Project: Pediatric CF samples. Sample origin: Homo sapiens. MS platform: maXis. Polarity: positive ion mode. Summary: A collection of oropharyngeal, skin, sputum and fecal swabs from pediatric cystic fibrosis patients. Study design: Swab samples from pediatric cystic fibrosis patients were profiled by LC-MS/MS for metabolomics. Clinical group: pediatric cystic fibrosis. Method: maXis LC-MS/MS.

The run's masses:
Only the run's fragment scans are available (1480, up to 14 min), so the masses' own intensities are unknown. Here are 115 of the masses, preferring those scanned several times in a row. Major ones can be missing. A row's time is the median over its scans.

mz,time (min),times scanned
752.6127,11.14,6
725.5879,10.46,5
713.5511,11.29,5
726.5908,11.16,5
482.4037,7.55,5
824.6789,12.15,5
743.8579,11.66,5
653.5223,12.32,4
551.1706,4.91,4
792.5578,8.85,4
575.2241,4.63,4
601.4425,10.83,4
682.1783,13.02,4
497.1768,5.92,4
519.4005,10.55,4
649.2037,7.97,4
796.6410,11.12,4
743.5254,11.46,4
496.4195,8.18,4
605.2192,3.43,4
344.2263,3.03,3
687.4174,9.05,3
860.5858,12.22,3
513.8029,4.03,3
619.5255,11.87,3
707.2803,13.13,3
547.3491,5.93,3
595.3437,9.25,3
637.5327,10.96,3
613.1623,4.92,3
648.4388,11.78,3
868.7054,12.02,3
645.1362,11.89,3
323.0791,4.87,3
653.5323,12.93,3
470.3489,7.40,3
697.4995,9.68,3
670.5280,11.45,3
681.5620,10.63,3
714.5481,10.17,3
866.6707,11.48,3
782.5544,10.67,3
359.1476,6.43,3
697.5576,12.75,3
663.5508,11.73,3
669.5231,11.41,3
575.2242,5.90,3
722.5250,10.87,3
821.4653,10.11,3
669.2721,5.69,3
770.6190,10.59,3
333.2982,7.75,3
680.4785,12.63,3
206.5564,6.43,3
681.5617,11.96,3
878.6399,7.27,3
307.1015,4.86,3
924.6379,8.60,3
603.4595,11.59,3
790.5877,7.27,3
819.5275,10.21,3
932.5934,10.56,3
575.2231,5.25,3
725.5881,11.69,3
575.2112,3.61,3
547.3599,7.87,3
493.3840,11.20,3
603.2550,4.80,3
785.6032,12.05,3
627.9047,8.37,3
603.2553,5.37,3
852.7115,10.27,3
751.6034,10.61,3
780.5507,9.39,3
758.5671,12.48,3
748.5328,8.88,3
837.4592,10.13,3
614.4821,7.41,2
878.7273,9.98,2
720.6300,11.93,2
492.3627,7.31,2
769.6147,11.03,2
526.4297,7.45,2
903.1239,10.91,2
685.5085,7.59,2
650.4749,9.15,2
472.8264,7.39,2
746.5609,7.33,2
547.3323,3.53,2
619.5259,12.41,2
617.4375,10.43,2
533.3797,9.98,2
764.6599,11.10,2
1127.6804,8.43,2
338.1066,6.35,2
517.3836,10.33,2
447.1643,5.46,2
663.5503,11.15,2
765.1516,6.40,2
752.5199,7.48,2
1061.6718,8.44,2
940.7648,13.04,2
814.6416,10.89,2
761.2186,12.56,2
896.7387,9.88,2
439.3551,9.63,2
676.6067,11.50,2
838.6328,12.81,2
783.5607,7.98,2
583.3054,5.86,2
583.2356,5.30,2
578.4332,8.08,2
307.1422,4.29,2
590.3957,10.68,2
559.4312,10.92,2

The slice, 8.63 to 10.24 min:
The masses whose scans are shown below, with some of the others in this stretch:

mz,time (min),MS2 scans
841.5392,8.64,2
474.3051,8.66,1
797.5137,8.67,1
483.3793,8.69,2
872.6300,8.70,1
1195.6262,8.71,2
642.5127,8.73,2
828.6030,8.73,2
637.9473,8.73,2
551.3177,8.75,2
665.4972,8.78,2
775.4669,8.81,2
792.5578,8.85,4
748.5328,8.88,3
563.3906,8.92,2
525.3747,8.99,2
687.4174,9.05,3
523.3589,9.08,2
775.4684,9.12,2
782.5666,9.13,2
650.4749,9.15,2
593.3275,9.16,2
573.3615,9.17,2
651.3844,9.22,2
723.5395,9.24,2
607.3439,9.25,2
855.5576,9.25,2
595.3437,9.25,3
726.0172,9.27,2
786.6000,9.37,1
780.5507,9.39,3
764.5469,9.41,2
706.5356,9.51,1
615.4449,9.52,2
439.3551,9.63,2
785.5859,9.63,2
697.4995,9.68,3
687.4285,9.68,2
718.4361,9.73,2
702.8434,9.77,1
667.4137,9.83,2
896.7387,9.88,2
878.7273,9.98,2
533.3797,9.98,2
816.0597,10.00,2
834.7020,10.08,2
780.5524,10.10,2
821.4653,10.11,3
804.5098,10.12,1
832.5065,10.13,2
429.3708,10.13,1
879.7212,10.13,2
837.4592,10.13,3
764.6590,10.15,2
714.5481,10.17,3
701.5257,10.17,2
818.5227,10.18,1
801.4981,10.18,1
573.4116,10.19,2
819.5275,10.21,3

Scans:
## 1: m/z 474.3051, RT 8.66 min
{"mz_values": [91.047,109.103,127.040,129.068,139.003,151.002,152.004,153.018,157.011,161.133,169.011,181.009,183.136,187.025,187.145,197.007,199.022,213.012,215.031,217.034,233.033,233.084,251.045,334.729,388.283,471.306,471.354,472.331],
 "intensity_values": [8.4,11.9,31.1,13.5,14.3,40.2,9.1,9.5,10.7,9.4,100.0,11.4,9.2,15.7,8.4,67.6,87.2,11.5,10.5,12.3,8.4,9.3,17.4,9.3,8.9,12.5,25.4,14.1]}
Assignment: Tentative composition C24H44NO8+.

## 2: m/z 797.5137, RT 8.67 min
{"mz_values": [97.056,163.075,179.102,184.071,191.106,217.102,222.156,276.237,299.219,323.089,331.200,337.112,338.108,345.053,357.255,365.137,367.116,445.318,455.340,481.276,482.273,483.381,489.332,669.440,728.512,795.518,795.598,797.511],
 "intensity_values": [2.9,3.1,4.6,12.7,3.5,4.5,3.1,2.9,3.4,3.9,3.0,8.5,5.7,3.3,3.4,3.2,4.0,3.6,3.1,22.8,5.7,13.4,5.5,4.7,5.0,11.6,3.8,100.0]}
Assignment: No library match. No formula scored well.

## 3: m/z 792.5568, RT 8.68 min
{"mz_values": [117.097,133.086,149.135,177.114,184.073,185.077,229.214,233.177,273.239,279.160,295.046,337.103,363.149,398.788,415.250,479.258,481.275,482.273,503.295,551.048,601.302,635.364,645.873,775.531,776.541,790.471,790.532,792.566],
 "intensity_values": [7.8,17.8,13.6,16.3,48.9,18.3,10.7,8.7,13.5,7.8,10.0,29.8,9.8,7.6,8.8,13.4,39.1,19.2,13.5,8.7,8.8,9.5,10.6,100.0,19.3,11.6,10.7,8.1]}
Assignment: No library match. No formula scored well. Mass differences fit NH3 to 775.531. By mass alone: 133.086 C6H13O3+. Possible markers: 133.086 (polyethylene glycol unit).

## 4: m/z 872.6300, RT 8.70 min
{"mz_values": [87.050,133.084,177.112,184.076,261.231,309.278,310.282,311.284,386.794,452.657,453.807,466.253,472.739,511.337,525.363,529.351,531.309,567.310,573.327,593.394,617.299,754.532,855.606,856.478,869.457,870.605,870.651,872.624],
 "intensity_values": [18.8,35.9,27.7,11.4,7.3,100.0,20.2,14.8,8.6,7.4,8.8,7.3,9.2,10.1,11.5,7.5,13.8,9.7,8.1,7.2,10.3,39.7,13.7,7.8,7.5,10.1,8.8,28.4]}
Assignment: Tentative composition C44H90NO15+. A better scan would help confirm this.
Annotated peaks: 872.624 = C44H90NO15+ (precursor); 754.532 = C38H76NO13+; 525.363 = C26H53O10+; 309.278 = C20H37O2+; 184.076 = C12H10NO+; 177.112 = C8H17O4+

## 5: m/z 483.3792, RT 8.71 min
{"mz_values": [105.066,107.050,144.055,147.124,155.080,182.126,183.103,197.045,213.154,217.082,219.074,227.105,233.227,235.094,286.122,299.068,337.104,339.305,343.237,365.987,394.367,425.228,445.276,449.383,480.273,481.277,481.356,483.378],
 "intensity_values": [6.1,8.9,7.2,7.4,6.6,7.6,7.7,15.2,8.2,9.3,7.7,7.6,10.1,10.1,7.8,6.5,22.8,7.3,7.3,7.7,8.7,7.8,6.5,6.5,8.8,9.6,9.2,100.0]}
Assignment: Tentative composition C30H52NaO3+. A better scan would help confirm this.

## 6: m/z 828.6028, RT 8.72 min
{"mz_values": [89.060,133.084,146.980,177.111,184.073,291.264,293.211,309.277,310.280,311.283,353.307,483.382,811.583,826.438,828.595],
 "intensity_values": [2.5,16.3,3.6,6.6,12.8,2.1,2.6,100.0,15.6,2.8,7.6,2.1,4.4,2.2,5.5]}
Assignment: Tentatively CCCCCCCCC=CCCCCCCCC(=O)OCCOCCOCCOCCOCCOCCOCCOCCOCCOCCOCCOCCO or a related isomer (C42H82O14, [M+NH4]+).
Annotated peaks: 828.595 = C42H86NO14+ (precursor); 309.277 = C20H37O2+; 177.111 = C8H17O4+

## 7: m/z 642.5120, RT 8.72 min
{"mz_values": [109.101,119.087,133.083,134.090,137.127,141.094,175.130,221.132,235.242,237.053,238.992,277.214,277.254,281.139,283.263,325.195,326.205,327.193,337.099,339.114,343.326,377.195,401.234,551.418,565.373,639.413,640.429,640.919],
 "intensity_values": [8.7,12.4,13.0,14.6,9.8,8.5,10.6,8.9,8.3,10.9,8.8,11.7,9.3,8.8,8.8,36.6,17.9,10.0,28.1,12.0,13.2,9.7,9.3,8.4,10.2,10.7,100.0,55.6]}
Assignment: The ion is C33H72NO10+. A better scan would help confirm this.

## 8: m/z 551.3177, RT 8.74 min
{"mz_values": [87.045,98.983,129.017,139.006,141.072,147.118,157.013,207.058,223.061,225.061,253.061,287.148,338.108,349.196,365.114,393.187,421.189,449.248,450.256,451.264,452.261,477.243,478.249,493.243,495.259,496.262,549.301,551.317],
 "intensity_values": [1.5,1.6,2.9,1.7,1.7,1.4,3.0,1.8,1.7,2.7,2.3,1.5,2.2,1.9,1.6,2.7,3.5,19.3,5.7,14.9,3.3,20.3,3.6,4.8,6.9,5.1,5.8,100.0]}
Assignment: Ion C28H48NaO9+, likely [M+Na]+ of C28H48O9; structure open. This ion alone may not settle the call.
Annotated peaks: 551.317 = C28H48NaO9+ (precursor); 496.262 = C24H41NaO9+•; 477.243 = C24H38NaO8+ (C4H10O lost); 451.264 = C23H40NaO7+; 450.256 = C23H39NaO7+•; 449.248 = C23H38NaO7+; 393.187 = C19H30NaO7+; 349.196 = C18H30NaO5+; 287.148 = C14H23O6+; 225.061 = C7H13O8+; 223.061 = C11H11O5+; 157.013 = C6H5O5+; 129.017 = C5H5O4+; 87.045 = C4H7O2+

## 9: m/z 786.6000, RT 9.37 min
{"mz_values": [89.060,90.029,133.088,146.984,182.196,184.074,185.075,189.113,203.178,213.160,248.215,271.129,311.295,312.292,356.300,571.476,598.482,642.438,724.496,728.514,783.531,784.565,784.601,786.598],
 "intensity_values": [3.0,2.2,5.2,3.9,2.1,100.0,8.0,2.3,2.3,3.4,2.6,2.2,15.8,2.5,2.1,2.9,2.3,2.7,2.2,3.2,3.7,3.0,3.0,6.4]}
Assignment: The ion is C44H85NO8P+. Class: Glycerophospholipids.
Annotated peaks: 786.598 = C44H85NO8P+ (precursor); 311.295 = C20H39O2+; 184.074 = C5H15NO4P+

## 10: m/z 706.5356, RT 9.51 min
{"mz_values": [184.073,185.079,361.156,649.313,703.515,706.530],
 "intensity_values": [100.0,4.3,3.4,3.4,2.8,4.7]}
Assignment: PC 30:0, C38H76NO8P, [M+H]+; phosphatidylcholine by its class-specific fragments. Sum composition; the individual chains are not resolved.
Annotated peaks: 706.530 = C38H77NO8P+ (precursor); 184.073 = C5H15NO4P+

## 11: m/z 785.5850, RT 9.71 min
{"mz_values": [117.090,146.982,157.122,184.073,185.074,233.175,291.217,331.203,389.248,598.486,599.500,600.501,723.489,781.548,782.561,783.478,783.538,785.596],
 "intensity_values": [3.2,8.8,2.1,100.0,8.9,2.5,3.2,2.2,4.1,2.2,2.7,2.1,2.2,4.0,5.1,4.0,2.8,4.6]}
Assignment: A weak lead: PC 36:3, C44H82NO8P, [M+H]+. What was isolated is the M+1 isotope of that ion.

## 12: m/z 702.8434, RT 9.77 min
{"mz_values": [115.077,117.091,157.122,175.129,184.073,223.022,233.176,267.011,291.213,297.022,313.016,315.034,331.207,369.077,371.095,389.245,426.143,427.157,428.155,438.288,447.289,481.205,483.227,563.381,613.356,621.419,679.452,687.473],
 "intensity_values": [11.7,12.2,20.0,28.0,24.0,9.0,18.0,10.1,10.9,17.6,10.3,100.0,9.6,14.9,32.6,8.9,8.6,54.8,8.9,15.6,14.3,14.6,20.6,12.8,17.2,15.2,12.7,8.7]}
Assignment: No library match. No formula scored well. By mass alone: 157.122 C9H17O2+, 117.091 C6H13O2+.

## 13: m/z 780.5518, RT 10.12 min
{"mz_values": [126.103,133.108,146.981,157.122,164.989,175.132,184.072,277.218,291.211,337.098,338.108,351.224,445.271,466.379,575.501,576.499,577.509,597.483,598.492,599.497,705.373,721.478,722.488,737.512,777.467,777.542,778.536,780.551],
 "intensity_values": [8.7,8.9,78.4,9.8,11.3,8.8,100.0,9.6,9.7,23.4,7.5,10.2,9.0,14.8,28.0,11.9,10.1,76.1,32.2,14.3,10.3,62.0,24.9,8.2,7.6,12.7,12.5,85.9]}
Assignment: A weak lead: PC 36:5, C44H78NO8P, [M+H]+.
Annotated peaks: 780.551 = C44H79NO8P+ (precursor); 737.512 = C42H74O8P+ (C2H5N lost); 722.488 = C41H71O8P+•; 721.478 = C41H70O8P+ (C3H9N lost); 598.492 = C35H69NO4P+; 597.483 = C32H70O7P+; 576.499 = C36H66NO4+; 575.501 = C37H67O4+; 445.271 = C23H42O6P+; 337.098 = C20H18O3P+; 291.211 = C22H27+; 175.132 = C9H19O3+; 157.122 = C9H17O2+

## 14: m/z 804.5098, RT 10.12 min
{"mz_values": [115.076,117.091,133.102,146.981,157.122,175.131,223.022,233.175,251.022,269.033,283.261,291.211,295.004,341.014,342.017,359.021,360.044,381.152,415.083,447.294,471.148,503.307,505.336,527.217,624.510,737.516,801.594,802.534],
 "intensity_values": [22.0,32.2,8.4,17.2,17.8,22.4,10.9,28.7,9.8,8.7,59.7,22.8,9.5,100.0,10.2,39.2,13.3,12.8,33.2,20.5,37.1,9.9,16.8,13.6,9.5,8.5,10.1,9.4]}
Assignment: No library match. No formula scored well. By mass alone: 117.091 C6H13O2+, 115.076 C6H11O2+.

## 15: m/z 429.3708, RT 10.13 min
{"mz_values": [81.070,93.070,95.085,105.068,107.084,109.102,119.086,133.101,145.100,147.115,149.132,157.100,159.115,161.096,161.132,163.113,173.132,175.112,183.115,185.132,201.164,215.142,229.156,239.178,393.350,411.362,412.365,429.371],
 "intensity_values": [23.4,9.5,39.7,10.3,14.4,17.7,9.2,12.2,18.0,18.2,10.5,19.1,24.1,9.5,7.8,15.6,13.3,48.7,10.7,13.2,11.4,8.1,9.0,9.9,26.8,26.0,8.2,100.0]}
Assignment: Tentatively CCC(CCC(C)C1CCC2C3C(=O)C=C4CC(O)CCC4(C)C3CCC12C)C(C)C or a related isomer (C29H48O2, [M+H]+). Class: Steroids and steroid derivatives.
Candidates for C29H48O2 [M+H]+, with the chance of each: CCC(CCC(C)C1CCC2C3C(=O)C=C4CC(O)CCC4(C)C3CCC12C)C(C)C (0.24); 6alpha-hydroxystigmast-4-en-3-one, CCC(CCC(C)C1CCC2C3CC(O)C4=CC(=O)CCC4(C)C3CCC12C)C(C)C (0.10); CCC(CCC(C)C1CCC2C3C(C=O)=C4CC(O)CCC4(C)C3CCC12C)C(C)C (0.05); none of these (0.61)
Annotated peaks: 429.371 = C29H49O2+ (precursor); 411.362 = C29H47O+ (H2O lost); 393.350 = C29H45+ (2 H2O lost); 215.142 = C15H19O+; 185.132 = C14H17+; 175.112 = C12H15O+; 173.132 = C13H17+; 161.132 = C12H17+; 161.096 = C11H13O+; 157.100 = C12H13+; 149.132 = C11H17+; 145.100 = C11H13+; 133.101 = C10H13+; 119.086 = C9H11+; 107.084 = C8H11+; 95.085 = C7H11+; 93.070 = C7H9+; 81.070 = C6H9+

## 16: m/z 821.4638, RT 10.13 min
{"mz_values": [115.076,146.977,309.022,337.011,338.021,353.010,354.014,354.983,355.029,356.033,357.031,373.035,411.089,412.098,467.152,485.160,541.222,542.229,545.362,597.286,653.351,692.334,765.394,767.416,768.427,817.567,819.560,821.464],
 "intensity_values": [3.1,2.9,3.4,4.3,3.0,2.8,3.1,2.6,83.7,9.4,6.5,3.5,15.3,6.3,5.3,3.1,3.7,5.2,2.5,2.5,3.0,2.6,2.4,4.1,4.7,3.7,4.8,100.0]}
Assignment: Tentative composition C42H70NaO14+. A better scan would help confirm this.
Annotated peaks: 821.464 = C42H70NaO14+ (precursor); 541.222 = C24H38NaO12+; 373.035 = C12H14NaO12+; 355.029 = C14H11O11+

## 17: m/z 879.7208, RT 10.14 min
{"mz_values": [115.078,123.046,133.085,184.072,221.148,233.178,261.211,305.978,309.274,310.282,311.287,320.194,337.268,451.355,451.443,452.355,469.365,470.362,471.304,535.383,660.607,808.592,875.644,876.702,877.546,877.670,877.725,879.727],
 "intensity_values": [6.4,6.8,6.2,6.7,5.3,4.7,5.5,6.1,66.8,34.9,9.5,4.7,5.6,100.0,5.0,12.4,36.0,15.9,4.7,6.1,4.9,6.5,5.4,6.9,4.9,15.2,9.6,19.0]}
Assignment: Tentative composition C58H96NaO4+. A better scan would help confirm this.
Annotated peaks: 879.727 = C58H96NaO4+ (precursor); 309.274 = C18H38NaO2+

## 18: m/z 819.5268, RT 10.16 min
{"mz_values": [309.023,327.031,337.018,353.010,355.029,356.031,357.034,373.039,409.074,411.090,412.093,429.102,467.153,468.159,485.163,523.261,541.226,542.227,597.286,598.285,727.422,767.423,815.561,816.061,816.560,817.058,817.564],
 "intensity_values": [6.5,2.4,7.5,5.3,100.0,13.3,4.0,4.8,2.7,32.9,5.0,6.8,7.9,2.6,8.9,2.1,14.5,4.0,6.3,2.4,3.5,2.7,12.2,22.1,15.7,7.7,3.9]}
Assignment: Tentative composition C42H76NO14+. What was isolated is the M+1 isotope of that ion.

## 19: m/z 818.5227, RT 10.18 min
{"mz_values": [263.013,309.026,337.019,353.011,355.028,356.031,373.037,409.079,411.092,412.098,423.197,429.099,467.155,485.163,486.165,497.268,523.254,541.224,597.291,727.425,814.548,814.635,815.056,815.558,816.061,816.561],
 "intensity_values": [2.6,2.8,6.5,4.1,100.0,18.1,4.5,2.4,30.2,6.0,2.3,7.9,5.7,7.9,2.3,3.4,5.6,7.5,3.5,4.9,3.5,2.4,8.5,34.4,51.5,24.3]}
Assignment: Tentative composition C42H76NO14+. This ion alone may not settle the call.
Annotated peaks: 411.092 = C18H19O11+; 355.028 = C14H11O11+; 353.011 = C14H9O11+; 337.019 = C14H9O10+

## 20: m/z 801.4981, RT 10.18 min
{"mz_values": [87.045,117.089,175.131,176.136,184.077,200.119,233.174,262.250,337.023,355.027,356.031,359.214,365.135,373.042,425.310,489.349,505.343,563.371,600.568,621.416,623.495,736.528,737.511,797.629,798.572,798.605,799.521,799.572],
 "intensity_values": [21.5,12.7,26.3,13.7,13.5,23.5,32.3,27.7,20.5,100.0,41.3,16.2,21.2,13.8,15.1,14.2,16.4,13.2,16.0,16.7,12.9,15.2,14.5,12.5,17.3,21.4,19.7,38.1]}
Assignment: Tentative composition C42H73O14+. A better scan would help confirm this.

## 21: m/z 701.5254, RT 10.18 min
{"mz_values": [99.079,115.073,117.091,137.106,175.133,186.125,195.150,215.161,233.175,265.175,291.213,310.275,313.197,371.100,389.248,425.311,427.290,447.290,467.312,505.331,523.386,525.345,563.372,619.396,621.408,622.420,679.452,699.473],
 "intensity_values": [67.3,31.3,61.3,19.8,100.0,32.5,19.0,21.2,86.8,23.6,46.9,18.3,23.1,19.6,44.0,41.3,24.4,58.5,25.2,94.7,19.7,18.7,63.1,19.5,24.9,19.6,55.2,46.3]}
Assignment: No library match. No formula scored well. By mass alone: 137.106 C8H13N2+, 117.091 C6H13O2+.

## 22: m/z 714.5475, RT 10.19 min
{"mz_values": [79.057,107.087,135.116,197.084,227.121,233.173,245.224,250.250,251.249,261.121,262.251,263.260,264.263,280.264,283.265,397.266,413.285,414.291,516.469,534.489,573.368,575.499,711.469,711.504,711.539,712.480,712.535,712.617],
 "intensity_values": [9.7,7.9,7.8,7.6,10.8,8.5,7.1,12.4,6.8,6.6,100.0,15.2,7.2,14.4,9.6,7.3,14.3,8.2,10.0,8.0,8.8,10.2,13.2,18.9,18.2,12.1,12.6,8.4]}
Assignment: Probably HexCer 34:2;O3, C40H75NO9, as [M+H]+.
Annotated peaks: 575.499 = C37H67O4+; 516.469 = C38H60+•; 280.264 = C18H34NO+; 262.251 = C18H32N+; 245.224 = C18H29+; 135.116 = C10H15+

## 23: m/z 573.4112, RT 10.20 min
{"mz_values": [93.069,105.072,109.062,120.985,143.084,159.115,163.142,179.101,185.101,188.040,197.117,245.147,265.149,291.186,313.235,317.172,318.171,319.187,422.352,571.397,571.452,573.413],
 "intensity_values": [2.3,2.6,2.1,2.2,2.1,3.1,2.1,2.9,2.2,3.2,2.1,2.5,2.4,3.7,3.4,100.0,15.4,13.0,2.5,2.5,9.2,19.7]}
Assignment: Ion C33H58NaO6+, likely [M+Na]+ of C33H58O6; structure open.
Annotated peaks: 573.413 = C33H58NaO6+ (precursor); 319.187 = C17H28NaO4+; 317.172 = C17H26NaO4+

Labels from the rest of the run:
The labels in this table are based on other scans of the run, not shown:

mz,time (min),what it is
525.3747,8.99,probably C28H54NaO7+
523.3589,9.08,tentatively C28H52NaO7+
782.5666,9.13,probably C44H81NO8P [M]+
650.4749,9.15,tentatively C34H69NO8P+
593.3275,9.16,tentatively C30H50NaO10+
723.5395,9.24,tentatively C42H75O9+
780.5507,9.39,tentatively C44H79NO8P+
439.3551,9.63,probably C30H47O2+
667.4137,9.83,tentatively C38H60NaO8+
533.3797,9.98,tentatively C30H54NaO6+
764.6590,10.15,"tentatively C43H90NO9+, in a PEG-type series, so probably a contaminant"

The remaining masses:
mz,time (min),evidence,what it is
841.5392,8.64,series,"likely an ethoxylated polymer, one of a series 44.026 Da apart in neutral mass"
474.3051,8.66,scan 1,tentatively C24H44NO8+
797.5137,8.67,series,"likely an ethoxylated polymer, one of a series 44.026 Da apart in neutral mass"
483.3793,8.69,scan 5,tentatively C30H52NaO3+
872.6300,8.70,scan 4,tentatively C44H90NO15+
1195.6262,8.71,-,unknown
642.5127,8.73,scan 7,probably C33H72NO10+
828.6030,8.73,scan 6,"tentatively CCCCCCCCC=CCCCCCCCC(=O)OCCOCCOCCOCCOCCOCCOCCOCCOCCOCCOCCOCCO or an isomer, C42H82O14 [M+NH4]+, usually a lab contaminant"
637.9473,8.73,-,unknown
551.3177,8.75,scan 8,probably C28H48O9 [M+Na]+
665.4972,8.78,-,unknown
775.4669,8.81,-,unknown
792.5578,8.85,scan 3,unknown
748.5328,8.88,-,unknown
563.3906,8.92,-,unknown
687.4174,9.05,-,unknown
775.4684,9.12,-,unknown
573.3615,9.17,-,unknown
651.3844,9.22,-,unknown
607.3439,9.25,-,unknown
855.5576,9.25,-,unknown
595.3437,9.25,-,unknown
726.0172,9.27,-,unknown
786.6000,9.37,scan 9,C44H85NO8P+
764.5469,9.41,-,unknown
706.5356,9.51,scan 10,"PC 30:0, C38H76NO8P [M+H]+"
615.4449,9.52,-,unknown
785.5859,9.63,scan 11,perhaps an isotope peak of C44H83NO8P+
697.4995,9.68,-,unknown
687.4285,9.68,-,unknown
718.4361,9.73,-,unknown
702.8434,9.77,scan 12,unknown
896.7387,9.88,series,"likely an ethoxylated polymer, one of a series 44.026 Da apart in neutral mass"
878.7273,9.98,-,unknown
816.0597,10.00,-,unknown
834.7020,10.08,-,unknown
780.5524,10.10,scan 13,"tentatively PC 36:5, C44H78NO8P [M+H]+"
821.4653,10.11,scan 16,tentatively C42H70NaO14+
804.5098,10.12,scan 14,unknown
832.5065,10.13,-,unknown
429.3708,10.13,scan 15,"tentatively CCC(CCC(C)C1CCC2C3C(=O)C=C4CC(O)CCC4(C)C3CCC12C)C(C)C or an isomer, C29H48O2 [M+H]+"
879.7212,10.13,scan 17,tentatively C58H96NaO4+
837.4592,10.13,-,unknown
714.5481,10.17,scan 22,"likely HexCer 34:2;O3, C40H75NO9 [M+H]+"
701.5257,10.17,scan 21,unknown
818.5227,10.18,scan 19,tentatively C42H76NO14+
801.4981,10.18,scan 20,tentatively C42H73O14+
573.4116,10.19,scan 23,probably C33H58O6 [M+Na]+
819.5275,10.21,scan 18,perhaps an isotope peak of C42H76NO14+